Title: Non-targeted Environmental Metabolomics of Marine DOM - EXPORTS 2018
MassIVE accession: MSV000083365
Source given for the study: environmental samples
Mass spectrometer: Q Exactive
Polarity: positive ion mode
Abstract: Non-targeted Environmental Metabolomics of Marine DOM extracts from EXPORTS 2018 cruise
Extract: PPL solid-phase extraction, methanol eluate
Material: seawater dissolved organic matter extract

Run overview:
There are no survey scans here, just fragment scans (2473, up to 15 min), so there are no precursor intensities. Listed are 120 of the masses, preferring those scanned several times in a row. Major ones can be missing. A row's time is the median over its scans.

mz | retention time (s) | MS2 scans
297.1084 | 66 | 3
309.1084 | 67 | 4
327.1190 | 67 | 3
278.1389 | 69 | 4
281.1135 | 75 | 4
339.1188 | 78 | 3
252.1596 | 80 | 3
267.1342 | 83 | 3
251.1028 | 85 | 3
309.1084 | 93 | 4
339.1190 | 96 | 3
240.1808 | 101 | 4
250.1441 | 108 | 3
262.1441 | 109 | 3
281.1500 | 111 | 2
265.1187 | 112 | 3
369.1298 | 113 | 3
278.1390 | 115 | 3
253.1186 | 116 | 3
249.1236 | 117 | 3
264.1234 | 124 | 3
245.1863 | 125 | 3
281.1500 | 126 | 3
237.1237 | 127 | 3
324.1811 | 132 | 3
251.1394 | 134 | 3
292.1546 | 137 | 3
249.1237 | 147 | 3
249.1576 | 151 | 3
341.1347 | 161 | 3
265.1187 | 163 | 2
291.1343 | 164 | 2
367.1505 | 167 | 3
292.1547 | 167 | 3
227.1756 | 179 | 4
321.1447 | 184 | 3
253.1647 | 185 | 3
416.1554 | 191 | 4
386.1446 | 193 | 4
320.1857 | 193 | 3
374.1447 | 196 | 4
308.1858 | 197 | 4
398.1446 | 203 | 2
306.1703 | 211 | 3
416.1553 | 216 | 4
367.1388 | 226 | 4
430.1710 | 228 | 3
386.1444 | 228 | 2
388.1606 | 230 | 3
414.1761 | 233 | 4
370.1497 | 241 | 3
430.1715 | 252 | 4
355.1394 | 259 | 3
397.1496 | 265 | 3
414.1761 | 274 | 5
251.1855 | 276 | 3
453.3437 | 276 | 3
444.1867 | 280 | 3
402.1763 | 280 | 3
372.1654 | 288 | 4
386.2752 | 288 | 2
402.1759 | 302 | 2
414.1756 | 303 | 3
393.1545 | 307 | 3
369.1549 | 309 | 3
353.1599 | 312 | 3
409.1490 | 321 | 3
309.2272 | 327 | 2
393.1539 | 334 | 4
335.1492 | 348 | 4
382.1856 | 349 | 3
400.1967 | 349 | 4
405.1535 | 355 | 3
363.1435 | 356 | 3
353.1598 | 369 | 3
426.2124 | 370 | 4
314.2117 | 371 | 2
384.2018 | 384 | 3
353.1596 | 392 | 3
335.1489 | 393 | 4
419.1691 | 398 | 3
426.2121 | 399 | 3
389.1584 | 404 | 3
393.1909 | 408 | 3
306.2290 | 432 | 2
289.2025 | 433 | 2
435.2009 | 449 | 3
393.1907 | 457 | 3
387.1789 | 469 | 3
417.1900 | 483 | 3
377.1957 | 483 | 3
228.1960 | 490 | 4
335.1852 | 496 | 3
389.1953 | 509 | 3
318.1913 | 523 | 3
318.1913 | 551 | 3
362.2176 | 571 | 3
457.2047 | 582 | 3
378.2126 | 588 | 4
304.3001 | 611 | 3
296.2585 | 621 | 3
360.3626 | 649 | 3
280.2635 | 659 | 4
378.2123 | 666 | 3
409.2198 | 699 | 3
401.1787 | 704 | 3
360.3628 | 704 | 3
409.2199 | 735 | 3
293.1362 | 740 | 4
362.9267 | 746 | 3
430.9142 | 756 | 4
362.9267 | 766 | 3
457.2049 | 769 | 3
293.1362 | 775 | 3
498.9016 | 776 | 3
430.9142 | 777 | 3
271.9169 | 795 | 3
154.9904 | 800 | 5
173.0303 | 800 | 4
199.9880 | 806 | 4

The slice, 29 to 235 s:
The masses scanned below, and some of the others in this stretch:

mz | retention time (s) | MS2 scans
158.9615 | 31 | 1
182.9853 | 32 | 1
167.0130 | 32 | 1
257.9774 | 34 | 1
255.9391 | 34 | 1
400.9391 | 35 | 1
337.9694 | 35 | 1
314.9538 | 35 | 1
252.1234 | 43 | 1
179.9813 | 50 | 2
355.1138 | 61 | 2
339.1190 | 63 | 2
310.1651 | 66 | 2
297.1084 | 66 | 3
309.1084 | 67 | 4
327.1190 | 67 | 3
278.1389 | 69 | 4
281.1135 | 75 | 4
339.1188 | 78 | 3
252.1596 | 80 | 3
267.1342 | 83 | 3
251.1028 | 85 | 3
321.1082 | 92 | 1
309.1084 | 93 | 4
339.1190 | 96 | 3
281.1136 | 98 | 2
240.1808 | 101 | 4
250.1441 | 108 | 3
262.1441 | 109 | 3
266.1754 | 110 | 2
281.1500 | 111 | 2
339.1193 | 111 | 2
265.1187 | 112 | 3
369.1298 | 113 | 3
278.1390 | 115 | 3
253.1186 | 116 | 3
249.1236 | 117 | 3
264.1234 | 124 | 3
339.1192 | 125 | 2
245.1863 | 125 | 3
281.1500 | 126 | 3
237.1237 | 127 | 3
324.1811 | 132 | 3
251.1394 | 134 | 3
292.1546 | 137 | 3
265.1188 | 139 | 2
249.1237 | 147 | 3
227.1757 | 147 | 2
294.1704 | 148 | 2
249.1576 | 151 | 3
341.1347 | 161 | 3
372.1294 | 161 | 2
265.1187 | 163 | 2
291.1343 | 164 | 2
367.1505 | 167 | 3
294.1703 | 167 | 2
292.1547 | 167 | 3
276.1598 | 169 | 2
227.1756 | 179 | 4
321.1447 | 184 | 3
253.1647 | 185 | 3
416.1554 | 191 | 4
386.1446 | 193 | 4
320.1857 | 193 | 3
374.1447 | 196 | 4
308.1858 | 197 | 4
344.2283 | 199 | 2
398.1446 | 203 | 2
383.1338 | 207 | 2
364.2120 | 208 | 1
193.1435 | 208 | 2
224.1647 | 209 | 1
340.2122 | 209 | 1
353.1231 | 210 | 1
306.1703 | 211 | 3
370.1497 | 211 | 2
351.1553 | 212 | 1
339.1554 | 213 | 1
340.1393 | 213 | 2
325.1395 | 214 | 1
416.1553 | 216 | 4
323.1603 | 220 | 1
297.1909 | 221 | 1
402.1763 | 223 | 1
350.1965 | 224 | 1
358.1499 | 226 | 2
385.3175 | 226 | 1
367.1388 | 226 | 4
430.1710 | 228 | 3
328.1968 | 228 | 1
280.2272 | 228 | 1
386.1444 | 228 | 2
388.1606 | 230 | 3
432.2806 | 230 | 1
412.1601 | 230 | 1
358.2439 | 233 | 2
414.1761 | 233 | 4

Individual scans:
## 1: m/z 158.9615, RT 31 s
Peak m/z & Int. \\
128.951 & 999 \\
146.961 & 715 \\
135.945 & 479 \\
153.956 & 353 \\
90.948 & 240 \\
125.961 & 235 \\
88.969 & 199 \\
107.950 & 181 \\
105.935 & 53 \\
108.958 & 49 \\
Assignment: Reads as salt cluster ion. (p = 0.80)

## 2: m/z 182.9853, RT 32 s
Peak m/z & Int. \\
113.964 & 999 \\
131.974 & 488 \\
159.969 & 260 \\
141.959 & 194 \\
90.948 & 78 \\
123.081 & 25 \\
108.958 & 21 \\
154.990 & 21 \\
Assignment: Reads as inorganic or metal-containing ion. (p = 0.80)

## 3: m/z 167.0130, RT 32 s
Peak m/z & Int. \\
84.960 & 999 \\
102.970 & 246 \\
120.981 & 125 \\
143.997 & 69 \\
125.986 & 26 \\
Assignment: Reads as inorganic or metal-containing ion. (p = 0.80)

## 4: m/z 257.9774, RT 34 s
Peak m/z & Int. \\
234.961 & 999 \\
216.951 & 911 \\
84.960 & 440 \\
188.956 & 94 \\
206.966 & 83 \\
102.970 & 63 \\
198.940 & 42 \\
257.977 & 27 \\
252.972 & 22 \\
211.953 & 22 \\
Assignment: Reads as inorganic or metal-containing ion. (p = 0.80)

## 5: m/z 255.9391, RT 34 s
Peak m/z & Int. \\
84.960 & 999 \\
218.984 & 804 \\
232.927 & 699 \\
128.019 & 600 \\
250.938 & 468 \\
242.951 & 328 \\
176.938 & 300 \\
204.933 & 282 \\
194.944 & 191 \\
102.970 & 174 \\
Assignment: Reads as inorganic or metal-containing ion. (p = 0.80)

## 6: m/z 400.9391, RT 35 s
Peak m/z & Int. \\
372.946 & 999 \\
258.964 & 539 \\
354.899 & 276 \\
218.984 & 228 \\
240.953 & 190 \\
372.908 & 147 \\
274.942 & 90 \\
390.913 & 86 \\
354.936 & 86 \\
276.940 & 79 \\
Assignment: Reads as inorganic or metal-containing ion. (p = 0.80)

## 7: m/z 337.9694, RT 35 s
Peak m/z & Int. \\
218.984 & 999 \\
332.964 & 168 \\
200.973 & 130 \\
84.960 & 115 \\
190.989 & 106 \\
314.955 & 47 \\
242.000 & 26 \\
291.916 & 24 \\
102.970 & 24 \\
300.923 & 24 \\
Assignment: Reads as inorganic or metal-containing ion. (p = 0.80)

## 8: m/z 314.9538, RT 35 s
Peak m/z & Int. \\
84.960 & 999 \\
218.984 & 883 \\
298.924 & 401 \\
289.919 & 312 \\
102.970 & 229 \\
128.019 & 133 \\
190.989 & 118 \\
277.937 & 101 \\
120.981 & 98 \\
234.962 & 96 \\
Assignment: Reads as inorganic or metal-containing ion. (p = 0.80)

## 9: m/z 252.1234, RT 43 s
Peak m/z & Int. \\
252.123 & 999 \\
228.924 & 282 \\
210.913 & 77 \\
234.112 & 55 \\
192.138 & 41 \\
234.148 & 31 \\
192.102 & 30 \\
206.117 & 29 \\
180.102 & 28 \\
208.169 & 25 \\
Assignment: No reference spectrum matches. No formula scored well. Precursor loses H2O to 234.112, CH2O2 to 206.117, C2H4O2 to 192.102.

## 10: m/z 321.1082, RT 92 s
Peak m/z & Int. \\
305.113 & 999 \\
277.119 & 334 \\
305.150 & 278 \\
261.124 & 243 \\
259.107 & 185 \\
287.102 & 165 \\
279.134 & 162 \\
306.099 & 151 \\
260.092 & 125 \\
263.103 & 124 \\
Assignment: Ion formula probably C15H17N2O6+. This ion alone may not settle the call.

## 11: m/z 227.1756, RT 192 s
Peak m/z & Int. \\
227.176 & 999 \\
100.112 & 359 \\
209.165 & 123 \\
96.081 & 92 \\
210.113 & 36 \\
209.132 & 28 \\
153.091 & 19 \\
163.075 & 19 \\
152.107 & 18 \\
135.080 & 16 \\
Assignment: Ion formula probably C12H23N2O2+. (p = 0.81).
Assigned peaks:
  227.176: C12H23N2O2+ (precursor)
  209.165: C12H21N2O+
  153.091: C9H13O2+
  152.107: C9H14NO+
  135.080: C9H11O+
  100.112: C6H14N+
  96.081: C6H10N+

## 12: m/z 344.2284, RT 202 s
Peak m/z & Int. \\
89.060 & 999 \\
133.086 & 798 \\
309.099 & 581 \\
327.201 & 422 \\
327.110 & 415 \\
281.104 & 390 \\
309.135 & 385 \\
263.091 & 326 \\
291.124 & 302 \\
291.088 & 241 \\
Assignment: [M+NH4]+ of C14H30O8; probably heptaethylene glycol, OCCOCCOCCOCCOCCOCCOCCO or a near isomer.

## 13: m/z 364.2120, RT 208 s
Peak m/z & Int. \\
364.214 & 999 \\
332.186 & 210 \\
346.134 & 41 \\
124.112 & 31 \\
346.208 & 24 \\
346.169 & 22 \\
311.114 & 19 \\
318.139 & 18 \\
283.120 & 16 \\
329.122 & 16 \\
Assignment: Ion C20H30NO5+, likely [M+H]+ of C20H29NO5; structure open. (p = 0.76).
Assigned peaks:
  364.214: C20H30NO5+ (precursor)
  332.186: C19H26NO4+
  124.112: C8H14N+

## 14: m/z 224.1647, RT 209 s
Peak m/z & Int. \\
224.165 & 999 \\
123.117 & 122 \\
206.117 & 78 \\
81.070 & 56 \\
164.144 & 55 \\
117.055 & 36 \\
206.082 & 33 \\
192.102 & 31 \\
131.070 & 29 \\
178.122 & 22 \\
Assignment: Ion formula probably C13H22NO2+. (p = 0.89).
Assigned peaks:
  224.165: C13H22NO2+ (precursor)
  178.122: C11H16NO+
  164.144: C11H18N+
  123.117: C9H15+
  81.070: C6H9+

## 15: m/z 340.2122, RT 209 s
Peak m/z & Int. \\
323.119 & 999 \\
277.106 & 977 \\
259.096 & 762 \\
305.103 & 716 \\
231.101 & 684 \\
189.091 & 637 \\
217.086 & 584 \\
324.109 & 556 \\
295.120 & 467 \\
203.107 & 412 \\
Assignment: Ion C18H30NO5+, likely [M+NH4]+ of C18H26O5; structure open. Much of the strong signal is not assigned to this ion.

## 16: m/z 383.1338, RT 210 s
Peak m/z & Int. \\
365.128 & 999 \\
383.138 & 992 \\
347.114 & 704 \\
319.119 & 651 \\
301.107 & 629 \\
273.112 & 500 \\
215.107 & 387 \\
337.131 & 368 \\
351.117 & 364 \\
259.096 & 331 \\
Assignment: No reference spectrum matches. No formula scored well.

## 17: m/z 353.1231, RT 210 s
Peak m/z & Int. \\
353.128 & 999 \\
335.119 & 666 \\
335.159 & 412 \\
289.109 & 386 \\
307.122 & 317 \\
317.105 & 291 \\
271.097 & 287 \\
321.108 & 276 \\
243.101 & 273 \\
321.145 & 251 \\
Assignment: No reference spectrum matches. No formula scored well.

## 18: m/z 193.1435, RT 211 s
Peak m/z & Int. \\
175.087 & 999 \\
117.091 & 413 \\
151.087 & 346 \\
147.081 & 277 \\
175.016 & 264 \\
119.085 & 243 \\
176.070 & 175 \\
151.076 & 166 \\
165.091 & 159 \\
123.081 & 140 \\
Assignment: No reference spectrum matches. No formula scored well. Fragments with one fitting formula: 117.091 C6H13O2+.

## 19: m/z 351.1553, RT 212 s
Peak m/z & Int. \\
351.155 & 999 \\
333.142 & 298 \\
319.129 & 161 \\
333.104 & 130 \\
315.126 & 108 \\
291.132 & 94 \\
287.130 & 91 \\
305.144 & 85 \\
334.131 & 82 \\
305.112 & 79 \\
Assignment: Ion formula probably C17H23N2O6+. This scan alone may not settle the call.

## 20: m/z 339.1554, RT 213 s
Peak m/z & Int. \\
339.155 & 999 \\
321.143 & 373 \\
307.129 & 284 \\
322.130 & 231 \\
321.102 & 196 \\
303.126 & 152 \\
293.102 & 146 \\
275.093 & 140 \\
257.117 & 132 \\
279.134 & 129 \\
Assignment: Composition C16H23N2O6+; not identified further. This scan alone may not settle the call. (p = 0.92).
Possible structures for C16H22N2O6 [M+H]+ (probability):
  Pyriferine b, C=C1CCC(OC)C(=O)C1=C(O)C1(C)NC(=O)CCC(N)C(=O)O1 0.11
  other 0.89
Assigned peaks:
  339.155: C16H23N2O6+ (precursor)
  307.129: C15H19N2O5+
  293.102: C15H17O6+
  279.134: C14H19N2O4+

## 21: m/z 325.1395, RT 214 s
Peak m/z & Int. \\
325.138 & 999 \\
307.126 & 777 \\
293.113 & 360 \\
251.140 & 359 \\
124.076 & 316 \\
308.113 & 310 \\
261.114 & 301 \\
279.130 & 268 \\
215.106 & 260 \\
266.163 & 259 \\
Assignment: Ion formula probably C15H21N2O6+. (p = 0.52).
Assigned peaks:
  325.138: C15H21N2O6+ (precursor)
  308.113: C15H18NO6+
  293.113: C14H17N2O5+
  251.140: C13H19N2O3+
  215.106: C14H15O2+
  124.076: C7H10NO+

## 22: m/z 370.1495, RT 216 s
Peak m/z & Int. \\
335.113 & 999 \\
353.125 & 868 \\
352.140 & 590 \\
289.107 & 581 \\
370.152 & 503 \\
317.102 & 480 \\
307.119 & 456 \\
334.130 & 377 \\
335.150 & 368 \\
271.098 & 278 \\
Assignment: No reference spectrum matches. No formula scored well. Precursor loses H2O + NH3 to 335.113.

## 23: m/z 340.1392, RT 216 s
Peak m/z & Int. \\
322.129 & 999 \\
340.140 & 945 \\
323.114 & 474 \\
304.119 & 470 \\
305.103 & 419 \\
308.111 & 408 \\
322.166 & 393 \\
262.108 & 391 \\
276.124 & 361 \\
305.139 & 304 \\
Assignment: Composition C16H22NO7+; not identified further.

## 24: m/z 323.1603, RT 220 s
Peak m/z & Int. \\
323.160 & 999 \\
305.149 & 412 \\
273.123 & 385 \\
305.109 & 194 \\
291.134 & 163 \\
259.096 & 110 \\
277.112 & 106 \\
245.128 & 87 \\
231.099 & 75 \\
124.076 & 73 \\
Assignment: Ion formula probably C16H23N2O5+. (p = 0.81).
Assigned peaks:
  323.160: C16H23N2O5+ (precursor)
  305.149: C16H21N2O4+
  291.134: C15H19N2O4+
  273.123: C15H17N2O3+
  245.128: C14H17N2O2+
  124.076: C7H10NO+

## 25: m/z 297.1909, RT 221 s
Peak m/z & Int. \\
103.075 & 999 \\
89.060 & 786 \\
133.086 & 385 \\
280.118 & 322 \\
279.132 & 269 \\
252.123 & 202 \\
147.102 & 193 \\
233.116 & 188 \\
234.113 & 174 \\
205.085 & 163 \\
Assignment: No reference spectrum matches. Candidate ion formulas, none certain: C13H29O7+, score 0.12. Fragments with one fitting formula: 147.102 C7H15O3+, 133.086 C6H13O3+, 103.075 C5H11O2+, 89.060 C4H9O2+. Commonly read as 133.086 (polyethylene glycol unit), 89.060 (polyethylene glycol unit), though other structures fit.

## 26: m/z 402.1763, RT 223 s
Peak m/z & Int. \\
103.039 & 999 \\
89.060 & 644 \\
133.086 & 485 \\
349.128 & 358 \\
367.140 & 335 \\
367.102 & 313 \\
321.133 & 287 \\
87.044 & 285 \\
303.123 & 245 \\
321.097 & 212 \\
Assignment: Ion formula probably C18H28NO9+. (p = 0.60).
Assigned peaks:
  367.140: C18H23O8+
  349.128: C18H21O7+
  321.133: C17H21O6+
  321.097: C16H17O7+
  303.123: C17H19O5+
  133.086: C6H13O3+
  103.039: C4H7O3+
  89.060: C4H9O2+
  87.044: C4H7O2+

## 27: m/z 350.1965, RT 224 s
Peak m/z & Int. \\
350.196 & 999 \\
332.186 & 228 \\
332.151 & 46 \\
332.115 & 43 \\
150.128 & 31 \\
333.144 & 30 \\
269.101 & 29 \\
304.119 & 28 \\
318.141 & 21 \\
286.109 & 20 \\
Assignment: Ion formula probably C19H28NO5+. This scan alone may not settle the call. (p = 0.79).
Assigned peaks:
  350.196: C19H28NO5+ (precursor)
  332.186: C19H26NO4+
  150.128: C10H16N+

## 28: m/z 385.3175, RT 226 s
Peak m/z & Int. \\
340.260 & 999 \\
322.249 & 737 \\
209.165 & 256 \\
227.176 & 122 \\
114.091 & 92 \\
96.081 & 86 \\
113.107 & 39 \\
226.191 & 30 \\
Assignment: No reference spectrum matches. Candidate ion formulas, none certain: C20H41N4O3+, score 0.77. If right, neutral C20H40N4O3, [M+H]+. Under C20H41N4O3+: assigned ions: 340.260 C18H34N3O3+, 322.249 C18H32N3O2+, 227.176 C12H23N2O2+, 209.165 C12H21N2O+, 114.091 C6H12NO+, 96.081 C6H10N+. Precursor loses C2H7N to 340.260.

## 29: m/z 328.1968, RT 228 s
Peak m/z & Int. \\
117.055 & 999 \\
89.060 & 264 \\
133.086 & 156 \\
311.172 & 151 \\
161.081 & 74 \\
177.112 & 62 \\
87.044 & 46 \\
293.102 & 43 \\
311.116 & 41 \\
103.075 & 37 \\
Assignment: Tentatively COC(=O)COCCOCCOCCOCCOCCO or a related isomer (C13H26O8, [M+NH4]+). (p = 0.52).
Possible structures for C13H26O8 [M+NH4]+ (probability):
  COC(=O)COCCOCCOCCOCCOCCO 0.24
  other 0.76
Assigned peaks:
  177.112: C8H17O4+
  161.081: C7H13O4+
  133.086: C6H13O3+
  117.055: C5H9O3+
  89.060: C4H9O2+
  87.044: C4H7O2+

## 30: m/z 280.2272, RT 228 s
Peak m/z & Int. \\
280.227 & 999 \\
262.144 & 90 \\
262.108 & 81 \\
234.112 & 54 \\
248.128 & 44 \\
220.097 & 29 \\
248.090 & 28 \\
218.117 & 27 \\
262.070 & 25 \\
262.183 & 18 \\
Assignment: Ion formula probably C17H30NO2+. This spectrum alone may not be enough to confirm it.

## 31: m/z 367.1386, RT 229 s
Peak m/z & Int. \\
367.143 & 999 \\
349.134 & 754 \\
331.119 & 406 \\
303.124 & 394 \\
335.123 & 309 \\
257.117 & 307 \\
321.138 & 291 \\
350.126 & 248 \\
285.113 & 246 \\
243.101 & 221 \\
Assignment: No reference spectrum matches. No formula scored well.

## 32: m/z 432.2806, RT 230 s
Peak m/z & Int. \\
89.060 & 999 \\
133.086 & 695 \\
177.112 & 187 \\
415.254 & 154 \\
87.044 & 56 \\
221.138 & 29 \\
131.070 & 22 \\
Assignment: Likely Nonaethylene glycol, OCCOCCOCCOCCOCCOCCOCCOCCOCCO (C18H38O10, [M+NH4]+). (p = 0.88). Likely class: Organooxygen compounds.
Possible structures for C18H38O10 [M+NH4]+ (probability):
  Nonaethylene glycol, OCCOCCOCCOCCOCCOCCOCCOCCOCCO 0.88
  other 0.12
Assigned peaks:
  415.254: C18H39O10+
  177.112: C8H17O4+ (piece *CCOCCOCCOCCO)
  133.086: C6H13O3+ (piece *CCOCCOCCO)
  89.060: C4H9O2+ (piece *CCOCCO)
  87.044: C4H7O2+

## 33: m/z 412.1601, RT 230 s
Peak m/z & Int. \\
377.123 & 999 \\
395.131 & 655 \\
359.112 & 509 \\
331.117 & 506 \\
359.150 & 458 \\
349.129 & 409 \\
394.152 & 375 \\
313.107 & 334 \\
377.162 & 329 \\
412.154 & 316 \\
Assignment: Ion C19H26NO9+, likely [M+NH4]+ of C19H22O9; structure open. (p = 0.89).
Assigned peaks:
  377.123: C19H21O8+
  359.112: C19H19O7+
  349.129: C18H21O7+
  331.117: C18H19O6+
  313.107: C18H17O5+

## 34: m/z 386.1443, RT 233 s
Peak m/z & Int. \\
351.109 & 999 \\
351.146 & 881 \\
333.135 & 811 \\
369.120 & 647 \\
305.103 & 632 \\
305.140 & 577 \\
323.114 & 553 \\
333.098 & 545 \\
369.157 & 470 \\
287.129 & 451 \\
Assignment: Ion C17H24NO9+, likely [M+NH4]+ of C17H20O9; structure open.

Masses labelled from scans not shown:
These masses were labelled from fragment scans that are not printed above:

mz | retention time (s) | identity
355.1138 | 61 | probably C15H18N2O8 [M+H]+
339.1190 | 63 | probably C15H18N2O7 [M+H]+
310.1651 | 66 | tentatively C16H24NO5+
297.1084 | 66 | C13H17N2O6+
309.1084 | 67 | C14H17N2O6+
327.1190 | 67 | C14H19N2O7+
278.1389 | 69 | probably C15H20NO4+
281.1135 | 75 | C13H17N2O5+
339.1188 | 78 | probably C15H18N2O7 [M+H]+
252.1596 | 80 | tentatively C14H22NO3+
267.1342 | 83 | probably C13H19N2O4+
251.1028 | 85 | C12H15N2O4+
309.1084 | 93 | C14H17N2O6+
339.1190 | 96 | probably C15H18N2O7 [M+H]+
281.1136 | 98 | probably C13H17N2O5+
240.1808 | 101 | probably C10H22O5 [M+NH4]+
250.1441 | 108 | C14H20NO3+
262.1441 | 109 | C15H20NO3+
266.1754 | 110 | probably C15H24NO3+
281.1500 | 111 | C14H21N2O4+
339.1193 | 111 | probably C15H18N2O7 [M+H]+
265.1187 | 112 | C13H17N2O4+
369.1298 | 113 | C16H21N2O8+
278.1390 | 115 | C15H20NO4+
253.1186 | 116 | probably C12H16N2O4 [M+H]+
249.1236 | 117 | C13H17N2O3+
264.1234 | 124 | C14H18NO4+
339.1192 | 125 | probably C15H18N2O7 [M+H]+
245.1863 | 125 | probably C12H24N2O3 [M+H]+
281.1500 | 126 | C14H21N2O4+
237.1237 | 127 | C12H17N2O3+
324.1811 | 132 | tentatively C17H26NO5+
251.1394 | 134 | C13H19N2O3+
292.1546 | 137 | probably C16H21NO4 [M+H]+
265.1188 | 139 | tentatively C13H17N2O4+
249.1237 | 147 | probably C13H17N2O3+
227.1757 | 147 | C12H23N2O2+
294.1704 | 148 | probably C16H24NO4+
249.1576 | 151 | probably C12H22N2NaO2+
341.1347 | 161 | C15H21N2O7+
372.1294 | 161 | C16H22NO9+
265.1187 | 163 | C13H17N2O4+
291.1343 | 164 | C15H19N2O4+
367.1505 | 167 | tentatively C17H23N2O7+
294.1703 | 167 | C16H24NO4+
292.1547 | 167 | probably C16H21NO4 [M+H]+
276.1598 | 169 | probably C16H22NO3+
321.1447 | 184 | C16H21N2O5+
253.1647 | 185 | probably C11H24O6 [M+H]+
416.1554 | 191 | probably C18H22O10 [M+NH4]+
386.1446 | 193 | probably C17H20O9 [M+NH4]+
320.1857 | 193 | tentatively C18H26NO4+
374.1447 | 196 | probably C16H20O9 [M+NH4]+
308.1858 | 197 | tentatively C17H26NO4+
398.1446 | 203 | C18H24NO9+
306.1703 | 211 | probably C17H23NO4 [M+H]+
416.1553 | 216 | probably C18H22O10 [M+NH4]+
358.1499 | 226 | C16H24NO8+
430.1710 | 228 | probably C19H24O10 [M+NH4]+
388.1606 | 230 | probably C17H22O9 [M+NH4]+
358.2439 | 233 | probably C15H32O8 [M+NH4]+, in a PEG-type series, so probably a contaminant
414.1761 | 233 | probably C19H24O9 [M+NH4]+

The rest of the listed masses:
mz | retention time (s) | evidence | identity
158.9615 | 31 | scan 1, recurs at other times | probably a salt cluster ion (perhaps background, or a peak's tail)
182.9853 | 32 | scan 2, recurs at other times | probably an inorganic or metal-containing ion (perhaps background, or a peak's tail)
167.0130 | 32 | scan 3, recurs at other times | probably an inorganic or metal-containing ion (perhaps background, or a peak's tail)
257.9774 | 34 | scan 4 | probably an inorganic or metal-containing ion
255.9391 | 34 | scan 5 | probably an inorganic or metal-containing ion
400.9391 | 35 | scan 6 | probably an inorganic or metal-containing ion
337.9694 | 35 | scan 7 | probably an inorganic or metal-containing ion
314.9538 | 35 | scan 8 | probably an inorganic or metal-containing ion
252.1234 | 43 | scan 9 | unassigned
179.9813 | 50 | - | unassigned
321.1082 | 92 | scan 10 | tentatively C15H17N2O6+
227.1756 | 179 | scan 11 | tentatively C12H23N2O2+
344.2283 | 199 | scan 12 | likely heptaethylene glycol or an isomer, C14H30O8 [M+NH4]+, usually a lab contaminant
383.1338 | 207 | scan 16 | unassigned
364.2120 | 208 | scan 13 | probably C20H29NO5 [M+H]+
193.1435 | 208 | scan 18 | unassigned
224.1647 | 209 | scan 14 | tentatively C13H22NO2+
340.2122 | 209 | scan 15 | probably C18H26O5 [M+NH4]+ (the spectrum may be mixed)
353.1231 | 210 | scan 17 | unassigned
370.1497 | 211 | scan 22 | unassigned
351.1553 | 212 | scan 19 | tentatively C17H23N2O6+
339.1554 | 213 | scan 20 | probably C16H23N2O6+
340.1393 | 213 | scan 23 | probably C16H22NO7+
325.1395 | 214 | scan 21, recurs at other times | tentatively C15H21N2O6+ (perhaps background, or a peak's tail)
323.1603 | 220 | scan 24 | tentatively C16H23N2O5+
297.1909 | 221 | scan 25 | unassigned
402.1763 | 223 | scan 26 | tentatively C18H28NO9+
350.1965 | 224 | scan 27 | tentatively C19H28NO5+
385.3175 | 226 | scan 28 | unassigned
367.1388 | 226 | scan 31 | unassigned
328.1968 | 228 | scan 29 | tentatively COC(=O)COCCOCCOCCOCCOCCO or an isomer, C13H26O8 [M+NH4]+, usually a lab contaminant
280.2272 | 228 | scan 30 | tentatively C17H30NO2+
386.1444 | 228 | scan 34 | probably C17H20O9 [M+NH4]+
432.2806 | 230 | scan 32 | likely Nonaethylene glycol, C18H38O10 [M+NH4]+, usually a lab contaminant
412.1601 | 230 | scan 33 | probably C19H22O9 [M+NH4]+